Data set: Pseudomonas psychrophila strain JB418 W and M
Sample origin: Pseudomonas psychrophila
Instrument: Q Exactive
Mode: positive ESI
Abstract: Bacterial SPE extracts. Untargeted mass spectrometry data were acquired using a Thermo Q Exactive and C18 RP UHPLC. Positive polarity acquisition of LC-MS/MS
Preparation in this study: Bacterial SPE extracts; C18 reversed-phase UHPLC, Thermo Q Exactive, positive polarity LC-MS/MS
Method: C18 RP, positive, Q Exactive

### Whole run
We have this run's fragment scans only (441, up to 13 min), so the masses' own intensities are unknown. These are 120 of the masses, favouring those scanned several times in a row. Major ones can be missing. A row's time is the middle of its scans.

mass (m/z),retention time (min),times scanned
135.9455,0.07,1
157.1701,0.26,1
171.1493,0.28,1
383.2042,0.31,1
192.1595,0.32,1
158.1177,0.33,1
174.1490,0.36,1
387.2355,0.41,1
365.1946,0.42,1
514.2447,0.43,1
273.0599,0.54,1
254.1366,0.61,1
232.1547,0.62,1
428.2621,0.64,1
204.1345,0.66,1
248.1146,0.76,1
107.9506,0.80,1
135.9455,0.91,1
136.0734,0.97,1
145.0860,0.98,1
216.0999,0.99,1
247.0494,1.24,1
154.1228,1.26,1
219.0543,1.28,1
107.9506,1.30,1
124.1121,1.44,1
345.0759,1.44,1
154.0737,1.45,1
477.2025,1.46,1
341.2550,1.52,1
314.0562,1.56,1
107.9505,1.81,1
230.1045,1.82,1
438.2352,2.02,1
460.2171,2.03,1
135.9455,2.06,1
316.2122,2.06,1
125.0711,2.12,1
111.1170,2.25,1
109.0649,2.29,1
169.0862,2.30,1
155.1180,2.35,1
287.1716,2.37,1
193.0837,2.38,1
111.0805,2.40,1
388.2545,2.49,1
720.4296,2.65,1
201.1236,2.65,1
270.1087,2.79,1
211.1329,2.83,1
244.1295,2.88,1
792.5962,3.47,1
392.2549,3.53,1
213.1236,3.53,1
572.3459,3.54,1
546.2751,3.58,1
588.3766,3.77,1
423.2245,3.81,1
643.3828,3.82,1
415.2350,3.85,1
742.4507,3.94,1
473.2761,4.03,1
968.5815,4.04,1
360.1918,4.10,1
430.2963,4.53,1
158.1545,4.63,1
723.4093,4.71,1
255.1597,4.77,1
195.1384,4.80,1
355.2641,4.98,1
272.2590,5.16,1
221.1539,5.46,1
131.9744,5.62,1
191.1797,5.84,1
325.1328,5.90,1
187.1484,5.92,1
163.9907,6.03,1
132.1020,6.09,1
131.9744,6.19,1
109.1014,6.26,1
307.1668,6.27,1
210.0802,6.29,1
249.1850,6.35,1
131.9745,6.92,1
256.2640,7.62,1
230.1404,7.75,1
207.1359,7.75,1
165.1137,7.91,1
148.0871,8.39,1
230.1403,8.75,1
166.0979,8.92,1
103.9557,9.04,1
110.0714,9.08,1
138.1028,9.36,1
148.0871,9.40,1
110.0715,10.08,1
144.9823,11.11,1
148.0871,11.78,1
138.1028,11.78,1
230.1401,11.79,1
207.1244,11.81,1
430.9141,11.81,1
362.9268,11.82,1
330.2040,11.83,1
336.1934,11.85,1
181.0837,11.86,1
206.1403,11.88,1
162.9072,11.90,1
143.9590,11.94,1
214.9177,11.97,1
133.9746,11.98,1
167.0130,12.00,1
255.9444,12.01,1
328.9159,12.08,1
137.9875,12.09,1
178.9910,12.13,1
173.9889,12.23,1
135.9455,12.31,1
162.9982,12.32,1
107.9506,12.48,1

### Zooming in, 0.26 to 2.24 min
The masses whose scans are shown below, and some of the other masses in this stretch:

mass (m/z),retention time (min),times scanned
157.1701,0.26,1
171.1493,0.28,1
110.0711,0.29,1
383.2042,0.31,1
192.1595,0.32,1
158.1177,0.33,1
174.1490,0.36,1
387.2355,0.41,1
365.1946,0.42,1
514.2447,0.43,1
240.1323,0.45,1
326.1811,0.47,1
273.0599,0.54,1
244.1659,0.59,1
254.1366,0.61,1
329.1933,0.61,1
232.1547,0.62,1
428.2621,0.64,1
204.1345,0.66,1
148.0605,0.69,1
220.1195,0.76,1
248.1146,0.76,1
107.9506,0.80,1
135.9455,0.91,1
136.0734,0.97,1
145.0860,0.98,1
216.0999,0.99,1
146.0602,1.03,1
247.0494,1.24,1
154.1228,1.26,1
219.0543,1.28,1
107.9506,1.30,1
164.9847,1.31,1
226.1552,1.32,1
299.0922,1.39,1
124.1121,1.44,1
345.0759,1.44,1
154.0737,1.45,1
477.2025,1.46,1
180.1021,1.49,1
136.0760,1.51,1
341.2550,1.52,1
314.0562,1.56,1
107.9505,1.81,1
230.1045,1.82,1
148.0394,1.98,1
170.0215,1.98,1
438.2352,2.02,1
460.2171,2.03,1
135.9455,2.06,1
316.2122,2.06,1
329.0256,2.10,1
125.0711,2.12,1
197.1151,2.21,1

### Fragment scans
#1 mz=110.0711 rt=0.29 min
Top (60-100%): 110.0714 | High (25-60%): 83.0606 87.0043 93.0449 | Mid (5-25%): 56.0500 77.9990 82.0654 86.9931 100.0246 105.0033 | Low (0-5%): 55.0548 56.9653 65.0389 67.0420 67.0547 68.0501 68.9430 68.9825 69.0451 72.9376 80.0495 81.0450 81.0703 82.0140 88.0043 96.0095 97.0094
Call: Ion formula C5H8N3+; adduct and structure open. Possibly formed in the source.

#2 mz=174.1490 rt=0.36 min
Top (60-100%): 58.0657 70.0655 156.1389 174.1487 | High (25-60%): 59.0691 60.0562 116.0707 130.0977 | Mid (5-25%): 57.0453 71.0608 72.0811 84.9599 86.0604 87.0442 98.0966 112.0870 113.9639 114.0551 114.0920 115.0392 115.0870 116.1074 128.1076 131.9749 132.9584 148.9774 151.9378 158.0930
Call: Ion formula C9H20NO2+; adduct and structure open.
Peaks:
  58.0657 C3H8N+
  70.0655 C4H8N+
  72.0811 C4H10N+
  86.0604 C4H8NO+ (loss of C5H12O)
  87.0442 C4H7O2+ (loss of C5H13N)
  98.0966 C6H12N+ (loss of C3H8O2)
  114.0920 C6H12NO+ (loss of C3H8O)
  116.0707 C5H10NO2+ (loss of C4H10)
  116.1074 C6H14NO+ (loss of C3H6O)
  128.1076 C7H14NO+ (loss of C2H6O)
  156.1389 C9H18NO+ (loss of H2O)
  174.1487 C9H20NO2+ (precursor)

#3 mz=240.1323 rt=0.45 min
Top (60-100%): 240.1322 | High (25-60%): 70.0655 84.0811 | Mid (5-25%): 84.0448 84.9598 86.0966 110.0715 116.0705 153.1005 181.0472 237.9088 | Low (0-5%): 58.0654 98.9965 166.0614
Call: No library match. Ranked ion formulas (unconfirmed): C9H19N3NaO3+, score 0.11. By mass alone: 116.0705 C5H10NO2+, 86.0966 C5H12N+, 84.0811 C5H10N+, 84.0448 C4H6NO+, 70.0655 C4H8N+, 58.0654 C3H8N+.

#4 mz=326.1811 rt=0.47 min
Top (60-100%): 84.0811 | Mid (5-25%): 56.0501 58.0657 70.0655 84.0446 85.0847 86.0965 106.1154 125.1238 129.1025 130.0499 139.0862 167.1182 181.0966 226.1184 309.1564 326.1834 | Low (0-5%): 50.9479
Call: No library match. Ranked ion formulas (unconfirmed): C13H28NO8+, score 0.78. By mass alone: 86.0965 C5H12N+, 84.0811 C5H10N+, 84.0446 C4H6NO+, 70.0655 C4H8N+, 58.0657 C3H8N+, 56.0501 C3H6N+.

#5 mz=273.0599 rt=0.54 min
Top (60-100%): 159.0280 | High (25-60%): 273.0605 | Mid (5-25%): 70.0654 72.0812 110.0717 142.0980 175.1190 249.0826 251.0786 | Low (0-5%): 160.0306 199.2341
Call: C10H10N4NaO4+; most likely C10H10N4O4 as [M+Na]+. No structure assigned.
Peaks:
  70.0654 C4H8N+
  110.0717 C5H8N3+
  159.0280 C5H4N4NaO+
  273.0605 C10H10N4NaO4+ (precursor)
Ranked candidates for C10H10N4O4 [M+Na]+:
  O=c1[nH]cnc2c1ncn2C1OC(CO)C2OC21, p=0.09
  O=c1[nH]cnc2c1ncn2C1OC(CO)=CC1O, p=0.03
  other, p=0.88

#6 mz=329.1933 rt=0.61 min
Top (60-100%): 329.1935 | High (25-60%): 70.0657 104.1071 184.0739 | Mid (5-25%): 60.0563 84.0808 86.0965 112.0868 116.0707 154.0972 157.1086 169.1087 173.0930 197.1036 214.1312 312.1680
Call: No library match. No formula scored well. By mass alone: 169.1087 C7H13N4O+, 157.1086 C6H13N4O+, 116.0707 C5H10NO2+, 112.0868 C5H10N3+, 104.1071 C5H14NO+, 86.0965 C5H12N+, 84.0808 C5H10N+, 70.0657 C4H8N+.

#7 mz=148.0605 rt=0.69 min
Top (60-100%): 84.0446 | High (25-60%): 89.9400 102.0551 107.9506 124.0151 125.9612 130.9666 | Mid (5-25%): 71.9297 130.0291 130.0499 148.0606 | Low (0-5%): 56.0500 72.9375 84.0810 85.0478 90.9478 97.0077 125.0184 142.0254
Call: [M+H]+ of C5H9NO4; a weak lead is glutamic acid, NC(CCC(=O)O)C(=O)O or something close to it. Some main peaks are unassigned, so the spectrum may be mixed.

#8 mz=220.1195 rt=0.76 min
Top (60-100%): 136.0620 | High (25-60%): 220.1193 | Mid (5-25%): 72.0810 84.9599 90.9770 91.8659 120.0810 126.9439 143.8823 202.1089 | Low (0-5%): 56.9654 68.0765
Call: [M+H]+ of C10H13N5O, probably Zeatin, CC(=CCNc1nc[nH]c2ncnc1-2)CO. Class: Imidazopyrimidines. A better scan would help confirm this.
Peaks:
  72.0810 C4H10N+
  120.0810 C8H10N+
  136.0620 C5H6N5+ protonated adenine
  202.1089 C10H12N5+ (loss of H2O)
  220.1193 C10H14N5O+ (precursor)
Ranked candidates for C10H13N5O [M+H]+:
  Zeatin, CC(=CCNc1nc[nH]c2ncnc1-2)CO, p=0.87
  other, p=0.13

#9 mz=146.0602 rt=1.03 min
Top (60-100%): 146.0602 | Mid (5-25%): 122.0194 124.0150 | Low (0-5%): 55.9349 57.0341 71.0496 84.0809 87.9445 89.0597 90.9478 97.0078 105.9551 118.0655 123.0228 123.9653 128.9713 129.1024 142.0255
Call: Ion formula C9H8NO+; adduct and structure open. A better scan would help confirm this.

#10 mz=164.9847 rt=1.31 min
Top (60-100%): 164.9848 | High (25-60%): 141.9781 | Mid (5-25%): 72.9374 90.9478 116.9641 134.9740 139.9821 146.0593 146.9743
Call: Likely inorganic or metal-containing ion.

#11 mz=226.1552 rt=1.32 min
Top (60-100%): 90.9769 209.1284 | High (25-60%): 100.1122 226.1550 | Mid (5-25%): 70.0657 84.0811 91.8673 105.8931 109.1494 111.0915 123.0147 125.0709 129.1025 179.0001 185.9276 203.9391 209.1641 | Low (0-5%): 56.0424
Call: Ion formula probably C11H20N3O2+. This spectrum alone may not be enough to confirm it.
Peaks:
  70.0657 C4H8N+
  84.0811 C5H10N+
  100.1122 C6H14N+
  111.0915 C6H11N2+
  125.0709 C6H9N2O+
  129.1025 C6H13N2O+ (loss of C5H7NO)
  209.1284 C11H17N2O2+ (loss of NH3)
  226.1550 C11H20N3O2+ (precursor)
Ranked candidates for C11H19N3O2 [M+H]+:
  NCCCCC1NC(=O)C2CCCN2C1=O, p=0.25
  other, p=0.75

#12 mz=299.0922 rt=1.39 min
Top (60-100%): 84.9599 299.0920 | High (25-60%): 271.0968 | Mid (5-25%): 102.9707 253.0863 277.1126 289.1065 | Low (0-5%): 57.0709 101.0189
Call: Likely calcium adduct ion: CaC11H19N2O5+.

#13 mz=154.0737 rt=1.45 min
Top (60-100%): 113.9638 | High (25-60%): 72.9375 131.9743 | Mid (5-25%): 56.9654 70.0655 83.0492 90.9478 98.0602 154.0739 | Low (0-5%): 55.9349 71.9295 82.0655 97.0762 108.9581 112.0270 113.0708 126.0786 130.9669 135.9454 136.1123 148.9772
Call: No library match. No formula scored well. By mass alone: 98.0602 C5H8NO+, 83.0492 C5H7O+.

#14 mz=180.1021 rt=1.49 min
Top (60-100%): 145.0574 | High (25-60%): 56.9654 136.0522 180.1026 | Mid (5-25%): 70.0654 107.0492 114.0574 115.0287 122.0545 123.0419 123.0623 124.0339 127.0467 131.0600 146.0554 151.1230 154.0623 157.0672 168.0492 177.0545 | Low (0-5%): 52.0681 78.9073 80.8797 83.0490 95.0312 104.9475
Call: Ion formula probably C10H14NO2+. Some main peaks are unassigned, so the spectrum may be mixed.

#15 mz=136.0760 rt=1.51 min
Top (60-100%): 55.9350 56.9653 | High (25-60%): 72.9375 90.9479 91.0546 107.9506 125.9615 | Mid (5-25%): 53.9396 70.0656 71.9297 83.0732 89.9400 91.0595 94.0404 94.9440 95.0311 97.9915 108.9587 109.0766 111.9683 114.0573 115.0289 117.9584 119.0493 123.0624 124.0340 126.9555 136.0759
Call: Ion formula probably C8H10NO+. Some main peaks are unassigned, so the spectrum may be mixed.

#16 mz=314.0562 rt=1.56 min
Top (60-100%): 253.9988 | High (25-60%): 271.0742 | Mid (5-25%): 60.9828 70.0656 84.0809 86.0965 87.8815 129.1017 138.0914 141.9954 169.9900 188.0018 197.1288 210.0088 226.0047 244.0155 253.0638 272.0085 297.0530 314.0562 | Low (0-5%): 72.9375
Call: Likely iron adduct ion: FeC11H18N2O5+.

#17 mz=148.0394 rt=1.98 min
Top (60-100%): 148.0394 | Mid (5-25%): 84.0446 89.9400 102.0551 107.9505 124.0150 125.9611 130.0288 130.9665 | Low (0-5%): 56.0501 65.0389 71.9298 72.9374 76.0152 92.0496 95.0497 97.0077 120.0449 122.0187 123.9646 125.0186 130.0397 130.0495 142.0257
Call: Ion formula C8H6NO2+; adduct and structure open.

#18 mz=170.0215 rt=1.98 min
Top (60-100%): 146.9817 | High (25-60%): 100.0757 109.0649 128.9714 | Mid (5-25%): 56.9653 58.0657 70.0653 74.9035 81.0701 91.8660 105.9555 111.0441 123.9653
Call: Ion formula C8H5NNaO2+; adduct and structure open. This ion alone may not settle the call. Some main peaks are unassigned, so the spectrum may be mixed.

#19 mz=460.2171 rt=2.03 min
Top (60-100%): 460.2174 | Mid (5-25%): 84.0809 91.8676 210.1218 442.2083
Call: Ion formula probably C20H31N5NaO6+.
Peaks:
  84.0809 C5H10N+
  210.1218 C8H17N3NaO2+
  460.2174 C20H31N5NaO6+ (precursor)

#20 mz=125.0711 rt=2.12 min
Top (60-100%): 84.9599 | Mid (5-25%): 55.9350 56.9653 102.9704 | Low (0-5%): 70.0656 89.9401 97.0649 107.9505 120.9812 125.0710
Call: Ion formula probably C6H9N2O+. This spectrum alone may not be enough to confirm it. Some main peaks are unassigned, so the spectrum may be mixed.

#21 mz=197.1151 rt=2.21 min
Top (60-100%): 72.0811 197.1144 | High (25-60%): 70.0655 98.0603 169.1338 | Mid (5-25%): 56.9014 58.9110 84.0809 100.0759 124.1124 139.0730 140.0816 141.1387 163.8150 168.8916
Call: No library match. No formula scored well. By mass alone: 140.0816 C6H10N3O+, 124.1124 C8H14N+, 72.0811 C4H10N+.

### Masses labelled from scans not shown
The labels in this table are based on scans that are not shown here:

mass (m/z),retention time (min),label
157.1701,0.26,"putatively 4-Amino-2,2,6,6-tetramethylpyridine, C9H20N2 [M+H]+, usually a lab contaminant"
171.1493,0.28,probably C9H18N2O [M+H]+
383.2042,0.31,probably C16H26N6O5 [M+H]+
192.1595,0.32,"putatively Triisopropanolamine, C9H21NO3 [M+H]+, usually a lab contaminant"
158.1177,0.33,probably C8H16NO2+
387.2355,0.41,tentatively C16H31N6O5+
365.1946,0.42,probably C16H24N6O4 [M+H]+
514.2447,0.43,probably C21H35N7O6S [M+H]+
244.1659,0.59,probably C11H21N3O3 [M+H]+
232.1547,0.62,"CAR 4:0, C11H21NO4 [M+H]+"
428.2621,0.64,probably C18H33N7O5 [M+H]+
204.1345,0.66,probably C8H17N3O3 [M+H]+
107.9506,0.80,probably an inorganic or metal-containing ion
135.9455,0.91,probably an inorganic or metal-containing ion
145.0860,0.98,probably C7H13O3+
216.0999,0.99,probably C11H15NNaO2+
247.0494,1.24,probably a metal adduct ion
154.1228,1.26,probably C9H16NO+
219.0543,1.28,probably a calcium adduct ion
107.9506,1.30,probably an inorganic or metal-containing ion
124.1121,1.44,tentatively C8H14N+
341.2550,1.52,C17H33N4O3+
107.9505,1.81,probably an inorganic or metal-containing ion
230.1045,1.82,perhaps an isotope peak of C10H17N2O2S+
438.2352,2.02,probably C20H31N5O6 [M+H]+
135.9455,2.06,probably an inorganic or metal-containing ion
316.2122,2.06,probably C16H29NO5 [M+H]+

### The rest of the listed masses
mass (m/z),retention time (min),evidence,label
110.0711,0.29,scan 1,probably C5H8N3+
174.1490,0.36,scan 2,C9H20NO2+
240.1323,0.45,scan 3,unlabelled
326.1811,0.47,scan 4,unlabelled
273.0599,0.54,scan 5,probably C10H10N4O4 [M+Na]+
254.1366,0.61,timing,probably [M+Na]+ of the molecule that gives 232.1547 (CAR 4:0)
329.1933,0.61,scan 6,unlabelled
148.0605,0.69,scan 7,"tentatively glutamic acid or an isomer, C5H9NO4 [M+H]+ (the spectrum may be mixed)"
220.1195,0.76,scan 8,"likely Zeatin, C10H13N5O [M+H]+"
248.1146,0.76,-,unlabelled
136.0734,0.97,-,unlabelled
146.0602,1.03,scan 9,probably C9H8NO+
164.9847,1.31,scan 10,probably an inorganic or metal-containing ion
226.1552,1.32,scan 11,tentatively C11H20N3O2+
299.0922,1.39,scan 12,probably a calcium adduct ion
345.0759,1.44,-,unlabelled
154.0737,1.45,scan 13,unlabelled
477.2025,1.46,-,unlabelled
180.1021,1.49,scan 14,tentatively C10H14NO2+ (the spectrum may be mixed)
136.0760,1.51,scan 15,tentatively C8H10NO+ (the spectrum may be mixed)
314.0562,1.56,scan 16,probably an iron adduct ion
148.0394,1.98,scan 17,probably C8H6NO2+
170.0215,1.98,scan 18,probably C8H5NNaO2+ (the spectrum may be mixed)
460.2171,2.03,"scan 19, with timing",probably [M+Na]+ of the molecule that gives 438.2352 (C20H31N5O6)
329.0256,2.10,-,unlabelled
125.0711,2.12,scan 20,tentatively C6H9N2O+ (the spectrum may be mixed)
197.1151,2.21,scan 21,unlabelled

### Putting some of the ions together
- At 0.62 min, 2 masses probably come from one molecule, CAR 4:0 (C11H21NO4): 232.1547 [M+H]+ and 254.1366 [M+Na]+.
- At 2.02 min, 2 masses probably come from one molecule, C20H31N5O6: 438.2352 [M+H]+ and 460.2171 [M+Na]+.